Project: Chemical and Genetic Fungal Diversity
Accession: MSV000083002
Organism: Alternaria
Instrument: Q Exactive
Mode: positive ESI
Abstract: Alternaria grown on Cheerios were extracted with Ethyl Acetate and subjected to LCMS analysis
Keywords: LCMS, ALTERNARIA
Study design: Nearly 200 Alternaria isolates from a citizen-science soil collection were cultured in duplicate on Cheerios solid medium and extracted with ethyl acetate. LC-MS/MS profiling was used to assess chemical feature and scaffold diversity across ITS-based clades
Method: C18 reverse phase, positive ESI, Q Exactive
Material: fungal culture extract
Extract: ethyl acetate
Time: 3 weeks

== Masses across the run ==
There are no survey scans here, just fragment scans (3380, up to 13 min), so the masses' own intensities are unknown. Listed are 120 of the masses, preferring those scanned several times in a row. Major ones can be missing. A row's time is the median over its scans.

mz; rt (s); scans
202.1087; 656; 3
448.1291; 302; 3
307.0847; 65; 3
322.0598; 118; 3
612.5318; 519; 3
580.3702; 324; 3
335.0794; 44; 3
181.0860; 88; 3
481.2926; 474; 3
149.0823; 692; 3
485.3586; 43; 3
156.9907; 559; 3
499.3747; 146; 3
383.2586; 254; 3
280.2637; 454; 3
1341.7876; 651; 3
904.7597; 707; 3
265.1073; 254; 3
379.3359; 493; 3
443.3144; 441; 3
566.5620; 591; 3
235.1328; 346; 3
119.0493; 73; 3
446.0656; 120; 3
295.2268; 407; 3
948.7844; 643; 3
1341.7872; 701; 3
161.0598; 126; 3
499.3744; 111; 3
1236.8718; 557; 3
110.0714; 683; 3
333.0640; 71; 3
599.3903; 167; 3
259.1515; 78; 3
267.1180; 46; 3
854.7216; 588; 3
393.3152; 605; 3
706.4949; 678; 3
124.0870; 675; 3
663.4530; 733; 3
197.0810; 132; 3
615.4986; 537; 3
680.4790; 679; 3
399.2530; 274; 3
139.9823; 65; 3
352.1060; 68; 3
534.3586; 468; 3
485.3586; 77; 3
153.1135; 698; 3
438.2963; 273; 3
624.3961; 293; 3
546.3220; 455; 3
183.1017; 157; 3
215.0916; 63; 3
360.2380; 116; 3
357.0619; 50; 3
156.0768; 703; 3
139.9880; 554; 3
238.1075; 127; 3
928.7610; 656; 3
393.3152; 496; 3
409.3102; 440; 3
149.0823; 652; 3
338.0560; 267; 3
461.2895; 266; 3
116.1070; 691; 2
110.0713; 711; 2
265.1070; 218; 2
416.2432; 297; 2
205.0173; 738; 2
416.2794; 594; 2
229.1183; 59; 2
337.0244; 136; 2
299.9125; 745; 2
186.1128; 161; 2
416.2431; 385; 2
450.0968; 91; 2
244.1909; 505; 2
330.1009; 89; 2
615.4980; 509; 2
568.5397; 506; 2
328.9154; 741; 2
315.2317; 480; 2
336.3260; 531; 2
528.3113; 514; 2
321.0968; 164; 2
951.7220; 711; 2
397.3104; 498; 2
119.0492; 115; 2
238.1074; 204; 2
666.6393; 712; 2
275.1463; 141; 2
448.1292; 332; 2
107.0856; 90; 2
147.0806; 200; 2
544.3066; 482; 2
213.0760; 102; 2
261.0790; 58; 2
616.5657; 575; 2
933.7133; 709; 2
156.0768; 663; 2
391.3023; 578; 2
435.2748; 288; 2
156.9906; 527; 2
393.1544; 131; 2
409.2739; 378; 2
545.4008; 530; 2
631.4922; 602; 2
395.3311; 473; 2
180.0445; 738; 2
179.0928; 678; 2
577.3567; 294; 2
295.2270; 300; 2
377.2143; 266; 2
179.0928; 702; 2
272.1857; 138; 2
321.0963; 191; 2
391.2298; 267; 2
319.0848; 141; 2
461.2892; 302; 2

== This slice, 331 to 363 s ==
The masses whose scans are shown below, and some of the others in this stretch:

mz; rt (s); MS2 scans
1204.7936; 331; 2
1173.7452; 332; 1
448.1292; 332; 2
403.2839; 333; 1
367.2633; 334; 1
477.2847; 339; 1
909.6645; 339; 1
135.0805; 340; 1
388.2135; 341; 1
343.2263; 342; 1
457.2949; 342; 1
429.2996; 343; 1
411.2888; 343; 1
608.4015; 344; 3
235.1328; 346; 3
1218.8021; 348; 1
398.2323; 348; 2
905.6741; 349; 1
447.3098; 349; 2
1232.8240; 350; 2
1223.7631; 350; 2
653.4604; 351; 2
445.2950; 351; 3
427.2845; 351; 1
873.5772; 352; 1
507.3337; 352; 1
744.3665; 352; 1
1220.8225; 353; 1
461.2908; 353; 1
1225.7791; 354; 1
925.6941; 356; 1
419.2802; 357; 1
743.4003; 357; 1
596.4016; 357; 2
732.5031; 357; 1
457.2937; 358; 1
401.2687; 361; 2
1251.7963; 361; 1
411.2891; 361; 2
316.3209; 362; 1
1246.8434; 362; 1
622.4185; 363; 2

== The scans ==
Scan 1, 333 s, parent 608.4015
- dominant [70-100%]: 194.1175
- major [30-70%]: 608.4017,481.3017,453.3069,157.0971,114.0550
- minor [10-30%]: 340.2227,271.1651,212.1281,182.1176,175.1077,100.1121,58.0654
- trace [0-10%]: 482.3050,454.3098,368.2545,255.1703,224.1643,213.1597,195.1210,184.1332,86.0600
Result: C31H54N5O7+; most likely C31H53N5O7 as [M+H]+. No structure assigned.
Ranked candidates for C31H53N5O7 [M+H]+:
- CCC(C)C1NC(=O)C2CCCN2C(=O)C(C(C)CC)OC(=O)CCNC(=O)C(C)N(C)C(=O)C(C(C)CC)N(C)C1=O 7%
- CCC(C)C1N=C(O)C2CCCN2C(=O)C(CC(C)C)OC(=O)CCN=C(O)C(C)N(C)C(=O)C(C(C)CC)N(C)C1=O 6%
- other 87%
Fragment ions:
- 58.0654: C3H8N+
- 86.0600: C4H8NO+
- 100.1121: C6H14N+
- 114.0550: C5H8NO2+
- 157.0971: C7H13N2O2+
- 175.1077: C7H15N2O3+
- 182.1176: C10H16NO2+
- 184.1332: C10H18NO2+
- 194.1175: C11H16NO2+
- 212.1281: C11H18NO3+
- 213.1597: C11H21N2O2+
- 224.1643: C13H22NO2+
- 255.1703: C13H23N2O3+
- 271.1651: C13H23N2O4+
- 340.2227: C17H30N3O4+
- 368.2545: C19H34N3O4+
- 453.3069: C23H41N4O5+
- 481.3017: C24H41N4O6+
- 608.4017: C31H54N5O7+ (precursor)

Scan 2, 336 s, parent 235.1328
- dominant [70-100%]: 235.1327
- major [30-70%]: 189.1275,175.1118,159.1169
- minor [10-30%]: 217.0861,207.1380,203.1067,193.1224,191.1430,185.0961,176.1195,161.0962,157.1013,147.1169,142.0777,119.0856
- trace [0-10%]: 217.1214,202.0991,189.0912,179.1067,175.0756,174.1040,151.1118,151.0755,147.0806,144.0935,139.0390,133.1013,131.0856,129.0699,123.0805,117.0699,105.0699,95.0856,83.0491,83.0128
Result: The ion is C14H19O3+. Likely class: Pyrans.
Fragment ions:
- 83.0128: C4H3O2+
- 83.0491: C5H7O+
- 95.0856: C7H11+
- 105.0699: C8H9+
- 117.0699: C9H9+
- 119.0856: C9H11+
- 123.0805: C8H11O+
- 129.0699: C10H9+
- 131.0856: C10H11+
- 133.1013: C10H13+
- 139.0390: C7H7O3+
- 142.0777: C11H10+•
- 144.0935: C11H12+•
- 147.0806: C10H11O+
- 147.1169: C11H15+
- 151.0755: C9H11O2+
- 151.1118: C10H15O+
- 157.1013: C12H13+
- 159.1169: C12H15+
- 161.0962: C11H13O+
- 174.1040: C12H14O+•
- 175.0756: C11H11O2+
- 175.1118: C12H15O+
- 176.1195: C12H16O+•
- 179.1067: C11H15O2+
- 185.0961: C13H13O+
- 189.0912: C12H13O2+
- 189.1275: C13H17O+
- 191.1430: C13H19O+
- 193.1224: C12H17O2+
- 202.0991: C13H14O2+•
- 203.1067: C13H15O2+
- 207.1380: C13H19O2+
- 235.1327: C14H19O3+ (precursor)

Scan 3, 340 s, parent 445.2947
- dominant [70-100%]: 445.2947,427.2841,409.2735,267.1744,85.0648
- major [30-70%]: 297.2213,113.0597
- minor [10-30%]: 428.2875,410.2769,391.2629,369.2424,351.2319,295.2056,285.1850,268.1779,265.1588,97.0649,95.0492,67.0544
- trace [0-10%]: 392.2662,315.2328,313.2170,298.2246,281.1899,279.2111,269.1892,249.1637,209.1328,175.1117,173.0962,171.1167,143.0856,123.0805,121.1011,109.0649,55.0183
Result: The ion is C27H41O5+.
Fragment ions:
- 55.0183: C3H3O+
- 67.0544: C5H7+
- 85.0648: C5H9O+
- 95.0492: C6H7O+
- 97.0649: C6H9O+
- 109.0649: C7H9O+
- 113.0597: C6H9O2+
- 121.1011: C9H13+
- 123.0805: C8H11O+
- 143.0856: C11H11+
- 171.1167: C13H15+
- 173.0962: C12H13O+
- 175.1117: C12H15O+
- 209.1328: C16H17+
- 267.1744: C19H23O+
- 269.1892: C19H25O+
- 279.2111: C21H27+
- 281.1899: C20H25O+
- 285.1850: C19H25O2+
- 295.2056: C21H27O+
- 297.2213: C21H29O+
- 313.2170: C21H29O2+
- 315.2328: C21H31O2+
- 351.2319: C24H31O2+
- 369.2424: C24H33O3+
- 391.2629: C27H35O2+
- 409.2735: C27H37O3+
- 427.2841: C27H39O4+
- 445.2947: C27H41O5+ (precursor)

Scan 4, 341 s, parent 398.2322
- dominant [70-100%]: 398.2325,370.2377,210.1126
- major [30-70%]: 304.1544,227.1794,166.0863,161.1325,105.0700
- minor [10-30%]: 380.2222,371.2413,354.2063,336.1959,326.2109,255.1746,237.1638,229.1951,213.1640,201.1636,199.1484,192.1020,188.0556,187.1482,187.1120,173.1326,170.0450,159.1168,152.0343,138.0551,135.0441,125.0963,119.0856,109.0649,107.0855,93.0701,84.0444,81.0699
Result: C24H32NO4+; most likely C24H31NO4 as [M+H]+. No structure assigned.
Ranked candidates for C24H31NO4 [M+H]+:
- Altercrasin E, CC=CC1C=C2C=CC3CC(C)CCC3C2(C)C(=O)C12C(=O)NC(C(C)O)C2=O 10%
- CC=CC=CC1C=CC2CC(C)C=CC2C1(C)C(O)=C1C(=O)NC(C(C)O)C1=O (in silico) 10%
- other 80%
Fragment ions:
- 81.0699: C6H9+
- 84.0444: C4H6NO+
- 93.0701: C7H9+
- 105.0700: C8H9+
- 107.0855: C8H11+
- 109.0649: C7H9O+
- 119.0856: C9H11+
- 125.0963: C8H13O+
- 135.0441: C8H7O2+
- 138.0551: C7H8NO2+
- 152.0343: C7H6NO3+
- 159.1168: C12H15+
- 161.1325: C12H17+
- 166.0863: C9H12NO2+
- 170.0450: C7H8NO4+
- 173.1326: C13H17+
- 187.1120: C13H15O+
- 187.1482: C14H19+
- 192.1020: C11H14NO2+
- 199.1484: C15H19+
- 201.1636: C15H21+
- 210.1126: C11H16NO3+
- 213.1640: C16H21+
- 227.1794: C17H23+
- 229.1951: C17H25+
- 237.1638: C18H21+
- 255.1746: C18H23O+
- 304.1544: C17H22NO4+
- 326.2109: C21H28NO2+
- 336.1959: C22H26NO2+
- 354.2063: C22H28NO3+
- 370.2377: C23H32NO3+
- 380.2222: C24H30NO3+
- 398.2325: C24H32NO4+ (precursor)

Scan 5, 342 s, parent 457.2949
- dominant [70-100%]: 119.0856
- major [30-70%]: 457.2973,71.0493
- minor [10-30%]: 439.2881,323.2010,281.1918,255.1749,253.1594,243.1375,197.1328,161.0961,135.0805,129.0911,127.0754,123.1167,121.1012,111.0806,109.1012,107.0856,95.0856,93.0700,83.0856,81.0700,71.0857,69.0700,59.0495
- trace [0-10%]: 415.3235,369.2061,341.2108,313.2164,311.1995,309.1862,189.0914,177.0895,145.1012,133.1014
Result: The ion is C28H41O5+.
Fragment ions:
- 59.0495: C3H7O+
- 69.0700: C5H9+
- 71.0493: C4H7O+
- 71.0857: C5H11+
- 81.0700: C6H9+
- 83.0856: C6H11+
- 93.0700: C7H9+
- 95.0856: C7H11+
- 107.0856: C8H11+
- 109.1012: C8H13+
- 111.0806: C7H11O+
- 119.0856: C9H11+
- 121.1012: C9H13+
- 123.1167: C9H15+
- 127.0754: C7H11O2+
- 129.0911: C7H13O2+
- 133.1014: C10H13+
- 135.0805: C9H11O+
- 145.1012: C11H13+
- 161.0961: C11H13O+
- 189.0914: C12H13O2+
- 197.1328: C15H17+
- 243.1375: C16H19O2+
- 253.1594: C18H21O+
- 255.1749: C18H23O+
- 313.2164: C21H29O2+
- 323.2010: C22H27O2+
- 341.2108: C22H29O3+
- 369.2061: C23H29O4+
- 457.2973: C28H41O5+ (precursor)

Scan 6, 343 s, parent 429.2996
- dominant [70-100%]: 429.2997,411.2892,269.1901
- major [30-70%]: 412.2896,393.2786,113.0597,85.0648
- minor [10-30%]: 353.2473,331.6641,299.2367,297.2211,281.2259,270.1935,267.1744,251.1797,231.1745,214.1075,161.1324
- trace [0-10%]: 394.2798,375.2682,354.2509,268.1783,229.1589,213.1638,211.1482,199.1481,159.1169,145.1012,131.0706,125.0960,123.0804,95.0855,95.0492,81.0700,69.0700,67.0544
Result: The ion is C27H41O4+. Likely class: Steroids and steroid derivatives.
Fragment ions:
- 67.0544: C5H7+
- 69.0700: C5H9+
- 81.0700: C6H9+
- 85.0648: C5H9O+
- 95.0492: C6H7O+
- 95.0855: C7H11+
- 113.0597: C6H9O2+
- 123.0804: C8H11O+
- 125.0960: C8H13O+
- 131.0706: C6H11O3+
- 145.1012: C11H13+
- 159.1169: C12H15+
- 161.1324: C12H17+
- 199.1481: C15H19+
- 211.1482: C16H19+
- 213.1638: C16H21+
- 229.1589: C16H21O+
- 231.1745: C16H23O+
- 251.1797: C19H23+
- 267.1744: C19H23O+
- 269.1901: C19H25O+
- 281.2259: C21H29+
- 297.2211: C21H29O+
- 299.2367: C21H31O+
- 353.2473: C24H33O2+
- 375.2682: C27H35O+
- 393.2786: C27H37O2+
- 411.2892: C27H39O3+
- 429.2997: C27H41O4+ (precursor)

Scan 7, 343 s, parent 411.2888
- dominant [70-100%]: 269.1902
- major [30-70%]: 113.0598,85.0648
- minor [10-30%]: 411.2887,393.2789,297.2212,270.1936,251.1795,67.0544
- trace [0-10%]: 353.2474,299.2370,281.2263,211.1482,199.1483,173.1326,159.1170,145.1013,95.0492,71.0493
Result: The ion is C27H39O3+.
Fragment ions:
- 67.0544: C5H7+
- 71.0493: C4H7O+
- 85.0648: C5H9O+
- 95.0492: C6H7O+
- 113.0598: C6H9O2+
- 145.1013: C11H13+
- 159.1170: C12H15+
- 173.1326: C13H17+
- 199.1483: C15H19+
- 211.1482: C16H19+
- 251.1795: C19H23+
- 269.1902: C19H25O+
- 281.2263: C21H29+
- 297.2212: C21H29O+
- 299.2370: C21H31O+
- 353.2474: C24H33O2+
- 393.2789: C27H37O2+
- 411.2887: C27H39O3+ (precursor)

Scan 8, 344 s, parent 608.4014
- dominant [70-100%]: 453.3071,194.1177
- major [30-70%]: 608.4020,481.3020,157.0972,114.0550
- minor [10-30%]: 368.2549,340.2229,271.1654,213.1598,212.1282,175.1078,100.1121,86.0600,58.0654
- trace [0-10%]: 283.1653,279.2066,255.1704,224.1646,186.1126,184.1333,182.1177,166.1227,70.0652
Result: The ion is C31H54N5O7+.
Fragment ions:
- 58.0654: C3H8N+
- 70.0652: C4H8N+
- 86.0600: C4H8NO+
- 100.1121: C6H14N+
- 114.0550: C5H8NO2+
- 157.0972: C7H13N2O2+
- 166.1227: C10H16NO+
- 175.1078: C7H15N2O3+
- 182.1177: C10H16NO2+
- 184.1333: C10H18NO2+
- 186.1126: C9H16NO3+
- 194.1177: C11H16NO2+
- 212.1282: C11H18NO3+
- 213.1598: C11H21N2O2+
- 224.1646: C13H22NO2+
- 255.1704: C13H23N2O3+
- 271.1654: C13H23N2O4+
- 279.2066: C16H27N2O2+
- 283.1653: C14H23N2O4+
- 340.2229: C17H30N3O4+
- 368.2549: C19H34N3O4+
- 453.3071: C23H41N4O5+
- 481.3020: C24H41N4O6+
- 608.4020: C31H54N5O7+ (precursor)

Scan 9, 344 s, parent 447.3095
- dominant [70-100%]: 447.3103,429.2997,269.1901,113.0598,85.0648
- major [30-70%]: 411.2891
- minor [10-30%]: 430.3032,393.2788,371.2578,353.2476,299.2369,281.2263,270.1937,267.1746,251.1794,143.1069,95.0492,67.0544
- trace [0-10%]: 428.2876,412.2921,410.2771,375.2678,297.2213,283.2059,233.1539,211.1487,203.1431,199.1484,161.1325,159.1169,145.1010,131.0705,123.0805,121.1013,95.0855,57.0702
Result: The ion is C27H43O5+.
Fragment ions:
- 57.0702: C4H9+
- 67.0544: C5H7+
- 85.0648: C5H9O+
- 95.0492: C6H7O+
- 95.0855: C7H11+
- 113.0598: C6H9O2+
- 121.1013: C9H13+
- 123.0805: C8H11O+
- 131.0705: C6H11O3+
- 143.1069: C8H15O2+
- 145.1010: C11H13+
- 159.1169: C12H15+
- 161.1325: C12H17+
- 199.1484: C15H19+
- 203.1431: C14H19O+
- 211.1487: C16H19+
- 233.1539: C15H21O2+
- 269.1901: C19H25O+
- 281.2263: C21H29+
- 283.2059: C20H27O+
- 297.2213: C21H29O+
- 299.2369: C21H31O+
- 353.2476: C24H33O2+
- 371.2578: C24H35O3+
- 375.2678: C27H35O+
- 393.2788: C27H37O2+
- 411.2891: C27H39O3+
- 429.2997: C27H41O4+
- 447.3103: C27H43O5+ (precursor)

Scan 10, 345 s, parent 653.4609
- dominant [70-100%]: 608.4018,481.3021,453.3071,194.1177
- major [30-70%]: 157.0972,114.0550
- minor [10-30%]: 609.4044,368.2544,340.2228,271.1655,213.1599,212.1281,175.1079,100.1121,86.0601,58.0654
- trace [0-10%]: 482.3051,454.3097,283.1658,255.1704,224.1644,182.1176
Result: Tentative composition C33H61N6O7+.
Fragment ions:
- 58.0654: C3H8N+
- 86.0601: C4H8NO+
- 100.1121: C6H14N+
- 114.0550: C5H8NO2+
- 157.0972: C7H13N2O2+
- 175.1079: C7H15N2O3+
- 182.1176: C10H16NO2+
- 194.1177: C11H16NO2+
- 212.1281: C11H18NO3+
- 213.1599: C11H21N2O2+
- 224.1644: C13H22NO2+
- 255.1704: C13H23N2O3+
- 271.1655: C13H23N2O4+
- 340.2228: C17H30N3O4+
- 368.2544: C19H34N3O4+
- 453.3071: C23H41N4O5+
- 481.3021: C24H41N4O6+
- 608.4018: C31H54N5O7+

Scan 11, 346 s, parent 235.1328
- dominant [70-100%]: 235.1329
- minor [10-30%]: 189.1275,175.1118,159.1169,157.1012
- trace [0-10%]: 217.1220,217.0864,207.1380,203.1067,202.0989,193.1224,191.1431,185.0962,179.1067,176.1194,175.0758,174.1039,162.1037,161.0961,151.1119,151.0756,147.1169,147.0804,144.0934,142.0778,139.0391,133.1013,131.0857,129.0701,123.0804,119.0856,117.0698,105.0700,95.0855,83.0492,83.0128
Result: The ion is C14H19O3+.
Fragment ions:
- 83.0128: C4H3O2+
- 83.0492: C5H7O+
- 95.0855: C7H11+
- 105.0700: C8H9+
- 117.0698: C9H9+
- 119.0856: C9H11+
- 123.0804: C8H11O+
- 129.0701: C10H9+
- 131.0857: C10H11+
- 133.1013: C10H13+
- 139.0391: C7H7O3+
- 142.0778: C11H10+•
- 144.0934: C11H12+•
- 147.0804: C10H11O+
- 147.1169: C11H15+
- 151.0756: C9H11O2+
- 151.1119: C10H15O+
- 157.1012: C12H13+
- 159.1169: C12H15+
- 161.0961: C11H13O+
- 162.1037: C11H14O+•
- 174.1039: C12H14O+•
- 175.0758: C11H11O2+
- 175.1118: C12H15O+
- 176.1194: C12H16O+•
- 179.1067: C11H15O2+
- 185.0962: C13H13O+
- 189.1275: C13H17O+
- 191.1431: C13H19O+
- 193.1224: C12H17O2+
- 202.0989: C13H14O2+•
- 203.1067: C13H15O2+
- 207.1380: C13H19O2+
- 217.1220: C14H17O2+
- 235.1329: C14H19O3+ (precursor)

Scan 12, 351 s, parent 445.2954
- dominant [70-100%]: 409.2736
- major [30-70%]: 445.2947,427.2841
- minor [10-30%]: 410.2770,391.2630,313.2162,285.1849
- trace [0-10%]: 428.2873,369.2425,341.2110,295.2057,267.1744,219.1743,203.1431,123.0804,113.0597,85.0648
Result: The ion is C27H41O5+.
Fragment ions:
- 85.0648: C5H9O+
- 113.0597: C6H9O2+
- 123.0804: C8H11O+
- 203.1431: C14H19O+
- 219.1743: C15H23O+
- 267.1744: C19H23O+
- 285.1849: C19H25O2+
- 295.2057: C21H27O+
- 313.2162: C21H29O2+
- 341.2110: C22H29O3+
- 369.2425: C24H33O3+
- 391.2630: C27H35O2+
- 409.2736: C27H37O3+
- 427.2841: C27H39O4+
- 445.2947: C27H41O5+ (precursor)

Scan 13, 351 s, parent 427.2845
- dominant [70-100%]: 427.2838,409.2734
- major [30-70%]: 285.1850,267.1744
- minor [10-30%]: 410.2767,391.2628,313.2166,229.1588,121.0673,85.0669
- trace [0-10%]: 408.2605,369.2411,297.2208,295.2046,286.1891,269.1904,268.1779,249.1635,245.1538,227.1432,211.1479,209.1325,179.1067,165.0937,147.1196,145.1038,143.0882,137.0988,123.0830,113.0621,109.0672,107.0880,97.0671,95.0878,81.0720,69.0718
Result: The ion is C27H39O4+.
Fragment ions:
- 179.1067: C11H15O2+
- 209.1325: C16H17+
- 211.1479: C16H19+
- 227.1432: C16H19O+
- 229.1588: C16H21O+
- 245.1538: C16H21O2+
- 249.1635: C19H21+
- 267.1744: C19H23O+
- 269.1904: C19H25O+
- 285.1850: C19H25O2+
- 297.2208: C21H29O+
- 313.2166: C21H29O2+
- 391.2628: C27H35O2+
- 409.2734: C27H37O3+
- 427.2838: C27H39O4+ (precursor)

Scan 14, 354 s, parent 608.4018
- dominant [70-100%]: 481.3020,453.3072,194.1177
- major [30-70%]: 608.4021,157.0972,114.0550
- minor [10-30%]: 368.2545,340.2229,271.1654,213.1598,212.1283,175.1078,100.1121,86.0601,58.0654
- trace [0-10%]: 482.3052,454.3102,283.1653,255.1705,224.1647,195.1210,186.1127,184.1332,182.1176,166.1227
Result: The ion is C31H54N5O7+. Likely class: Peptidomimetics.
Fragment ions:
- 58.0654: C3H8N+
- 86.0601: C4H8NO+
- 100.1121: C6H14N+
- 114.0550: C5H8NO2+
- 157.0972: C7H13N2O2+
- 166.1227: C10H16NO+
- 175.1078: C7H15N2O3+
- 182.1176: C10H16NO2+
- 184.1332: C10H18NO2+
- 186.1127: C9H16NO3+
- 194.1177: C11H16NO2+
- 212.1283: C11H18NO3+
- 213.1598: C11H21N2O2+
- 224.1647: C13H22NO2+
- 255.1705: C13H23N2O3+
- 271.1654: C13H23N2O4+
- 283.1653: C14H23N2O4+
- 340.2229: C17H30N3O4+
- 368.2545: C19H34N3O4+
- 453.3072: C23H41N4O5+
- 481.3020: C24H41N4O6+
- 608.4021: C31H54N5O7+ (precursor)

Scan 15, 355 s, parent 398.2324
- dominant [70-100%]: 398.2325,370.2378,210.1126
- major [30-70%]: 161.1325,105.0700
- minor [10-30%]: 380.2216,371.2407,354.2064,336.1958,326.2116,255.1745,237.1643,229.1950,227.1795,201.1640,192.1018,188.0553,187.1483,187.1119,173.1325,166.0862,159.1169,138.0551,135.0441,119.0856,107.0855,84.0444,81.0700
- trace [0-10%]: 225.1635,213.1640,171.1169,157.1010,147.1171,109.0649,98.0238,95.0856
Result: C24H32NO4+; most likely C24H31NO4 as [M+H]+. No structure assigned.
Ranked candidates for C24H31NO4 [M+H]+:
- Altercrasin E, CC=CC1C=C2C=CC3CC(C)CCC3C2(C)C(=O)C12C(=O)NC(C(C)O)C2=O 10%
- CC=CC=CC1C=CC2CC(C)C=CC2C1(C)C(O)=C1C(=O)NC(C(C)O)C1=O (in silico) 10%
- other 80%
Fragment ions:
- 81.0700: C6H9+
- 84.0444: C4H6NO+
- 95.0856: C7H11+
- 98.0238: C4H4NO2+
- 105.0700: C8H9+
- 107.0855: C8H11+
- 109.0649: C7H9O+
- 119.0856: C9H11+
- 135.0441: C8H7O2+
- 138.0551: C7H8NO2+
- 147.1171: C11H15+
- 157.1010: C12H13+
- 159.1169: C12H15+
- 161.1325: C12H17+
- 166.0862: C9H12NO2+
- 171.1169: C13H15+
- 173.1325: C13H17+
- 187.1119: C13H15O+
- 187.1483: C14H19+
- 192.1018: C11H14NO2+
- 201.1640: C15H21+
- 210.1126: C11H16NO3+
- 213.1640: C16H21+
- 225.1635: C17H21+
- 227.1795: C17H23+
- 229.1950: C17H25+
- 237.1643: C18H21+
- 255.1745: C18H23O+
- 326.2116: C21H28NO2+
- 336.1958: C22H26NO2+
- 354.2064: C22H28NO3+
- 370.2378: C23H32NO3+
- 380.2216: C24H30NO3+
- 398.2325: C24H32NO4+ (precursor)

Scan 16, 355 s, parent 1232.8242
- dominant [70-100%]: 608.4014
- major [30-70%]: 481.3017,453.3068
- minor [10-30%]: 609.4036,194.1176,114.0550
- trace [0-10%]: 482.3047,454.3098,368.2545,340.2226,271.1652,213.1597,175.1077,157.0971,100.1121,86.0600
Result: C62H110N11O14+; most likely C31H53N5O7 as [2M+NH4]+. No structure assigned. Likely class: Peptidomimetics. Another ion of the same compound would help confirm this.
Fragment ions:
- 86.0600: C4H8NO+
- 100.1121: C6H14N+
- 114.0550: C5H8NO2+
- 157.0971: C7H13N2O2+
- 175.1077: C7H15N2O3+
- 194.1176: C11H16NO2+
- 213.1597: C11H21N2O2+
- 271.1652: C13H23N2O4+
- 340.2226: C17H30N3O4+
- 368.2545: C19H34N3O4+

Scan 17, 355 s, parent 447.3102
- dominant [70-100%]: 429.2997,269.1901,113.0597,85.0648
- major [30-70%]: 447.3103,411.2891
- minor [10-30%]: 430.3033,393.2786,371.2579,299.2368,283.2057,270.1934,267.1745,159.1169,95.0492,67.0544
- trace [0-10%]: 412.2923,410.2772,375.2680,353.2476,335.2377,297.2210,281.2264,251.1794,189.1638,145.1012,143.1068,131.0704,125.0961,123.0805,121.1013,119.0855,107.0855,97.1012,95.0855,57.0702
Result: The ion is C27H43O5+.
Fragment ions:
- 57.0702: C4H9+
- 67.0544: C5H7+
- 85.0648: C5H9O+
- 95.0492: C6H7O+
- 95.0855: C7H11+
- 97.1012: C7H13+
- 107.0855: C8H11+
- 113.0597: C6H9O2+
- 119.0855: C9H11+
- 121.1013: C9H13+
- 123.0805: C8H11O+
- 125.0961: C8H13O+
- 131.0704: C6H11O3+
- 143.1068: C8H15O2+
- 145.1012: C11H13+
- 159.1169: C12H15+
- 189.1638: C14H21+
- 269.1901: C19H25O+
- 281.2264: C21H29+
- 283.2057: C20H27O+
- 297.2210: C21H29O+
- 299.2368: C21H31O+
- 335.2377: C24H31O+
- 353.2476: C24H33O2+
- 371.2579: C24H35O3+
- 375.2680: C27H35O+
- 393.2786: C27H37O2+
- 411.2891: C27H39O3+
- 429.2997: C27H41O4+
- 447.3103: C27H43O5+ (precursor)

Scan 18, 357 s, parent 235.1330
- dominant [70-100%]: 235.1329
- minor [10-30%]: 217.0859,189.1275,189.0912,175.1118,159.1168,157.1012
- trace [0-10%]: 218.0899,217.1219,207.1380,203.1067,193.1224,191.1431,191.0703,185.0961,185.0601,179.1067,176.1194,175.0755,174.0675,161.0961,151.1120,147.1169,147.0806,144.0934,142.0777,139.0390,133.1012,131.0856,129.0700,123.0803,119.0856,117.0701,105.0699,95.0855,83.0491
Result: C14H19O3+; most likely C14H18O3 as [M+H]+. No structure assigned.
Ranked candidates for C14H18O3 [M+H]+:
- Phomenin B, CC=C(C)C=C(C)c1cc(OC)c(C)c(=O)o1 28%
- CC=C(C)C=C(C)c1oc(=O)cc(OC)c1C 14%
- CCC=C(C)C=Cc1cc(OC)c(C)c(=O)o1 4%
- other 54%
Fragment ions:
- 83.0491: C5H7O+
- 95.0855: C7H11+
- 105.0699: C8H9+
- 117.0701: C9H9+
- 119.0856: C9H11+
- 123.0803: C8H11O+
- 129.0700: C10H9+
- 131.0856: C10H11+
- 133.1012: C10H13+
- 139.0390: C7H7O3+
- 142.0777: C11H10+•
- 144.0934: C11H12+•
- 147.0806: C10H11O+
- 147.1169: C11H15+
- 151.1120: C10H15O+
- 157.1012: C12H13+
- 159.1168: C12H15+
- 161.0961: C11H13O+
- 175.0755: C11H11O2+
- 175.1118: C12H15O+
- 176.1194: C12H16O+•
- 179.1067: C11H15O2+
- 185.0961: C13H13O+
- 189.0912: C12H13O2+
- 189.1275: C13H17O+
- 191.0703: C11H11O3+
- 191.1431: C13H19O+
- 193.1224: C12H17O2+
- 203.1067: C13H15O2+
- 207.1380: C13H19O2+
- 217.1219: C14H17O2+
- 235.1329: C14H19O3+ (precursor)

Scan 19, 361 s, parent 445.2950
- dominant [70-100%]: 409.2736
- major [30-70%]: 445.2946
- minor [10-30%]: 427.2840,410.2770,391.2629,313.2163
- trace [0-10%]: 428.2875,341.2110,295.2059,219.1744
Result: The ion is C27H41O5+.
Fragment ions:
- 219.1744: C15H23O+
- 295.2059: C21H27O+
- 313.2163: C21H29O2+
- 341.2110: C22H29O3+
- 391.2629: C27H35O2+
- 409.2736: C27H37O3+
- 427.2840: C27H39O4+
- 445.2946: C27H41O5+ (precursor)

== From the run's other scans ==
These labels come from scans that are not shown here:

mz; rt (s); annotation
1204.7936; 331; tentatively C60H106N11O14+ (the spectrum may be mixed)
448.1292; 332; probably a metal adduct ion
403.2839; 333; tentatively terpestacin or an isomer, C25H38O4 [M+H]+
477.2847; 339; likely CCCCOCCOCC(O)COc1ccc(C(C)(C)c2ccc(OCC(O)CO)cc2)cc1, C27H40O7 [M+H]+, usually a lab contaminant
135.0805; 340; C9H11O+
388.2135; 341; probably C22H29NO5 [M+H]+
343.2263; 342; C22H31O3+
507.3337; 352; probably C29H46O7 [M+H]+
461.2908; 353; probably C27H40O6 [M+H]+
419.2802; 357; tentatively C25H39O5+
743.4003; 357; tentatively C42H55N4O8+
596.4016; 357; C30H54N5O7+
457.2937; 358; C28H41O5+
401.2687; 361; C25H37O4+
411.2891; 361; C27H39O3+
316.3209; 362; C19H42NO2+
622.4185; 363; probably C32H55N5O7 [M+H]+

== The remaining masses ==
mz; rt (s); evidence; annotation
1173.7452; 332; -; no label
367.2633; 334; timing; probably [M+H-2H2O]+ of the molecule that gives 403.2839 (tentatively terpestacin or an isomer)
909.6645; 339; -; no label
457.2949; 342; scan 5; C28H41O5+
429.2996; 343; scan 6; C27H41O4+
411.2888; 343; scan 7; C27H39O3+
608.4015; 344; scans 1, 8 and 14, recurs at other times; probably C31H53N5O7 [M+H]+ (perhaps background, or a peak's tail)
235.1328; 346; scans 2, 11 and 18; probably C14H18O3 [M+H]+
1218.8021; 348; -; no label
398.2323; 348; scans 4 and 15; probably C24H31NO4 [M+H]+
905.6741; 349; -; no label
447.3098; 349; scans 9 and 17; C27H43O5+
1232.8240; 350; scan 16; probably C31H53N5O7 [2M+NH4]+
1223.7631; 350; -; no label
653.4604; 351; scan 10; tentatively C33H61N6O7+
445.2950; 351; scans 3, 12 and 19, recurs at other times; C27H41O5+ (perhaps background, or a peak's tail)
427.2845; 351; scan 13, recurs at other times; C27H39O4+ (perhaps background, or a peak's tail)
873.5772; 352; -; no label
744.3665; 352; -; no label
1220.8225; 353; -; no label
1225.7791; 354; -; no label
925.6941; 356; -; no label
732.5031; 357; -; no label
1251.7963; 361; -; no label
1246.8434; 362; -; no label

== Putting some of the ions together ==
- At 333 s, 2 masses probably come from one molecule, tentatively terpestacin or an isomer (C25H38O4): 403.2839 [M+H]+ and 367.2633 [M+H-2H2O]+.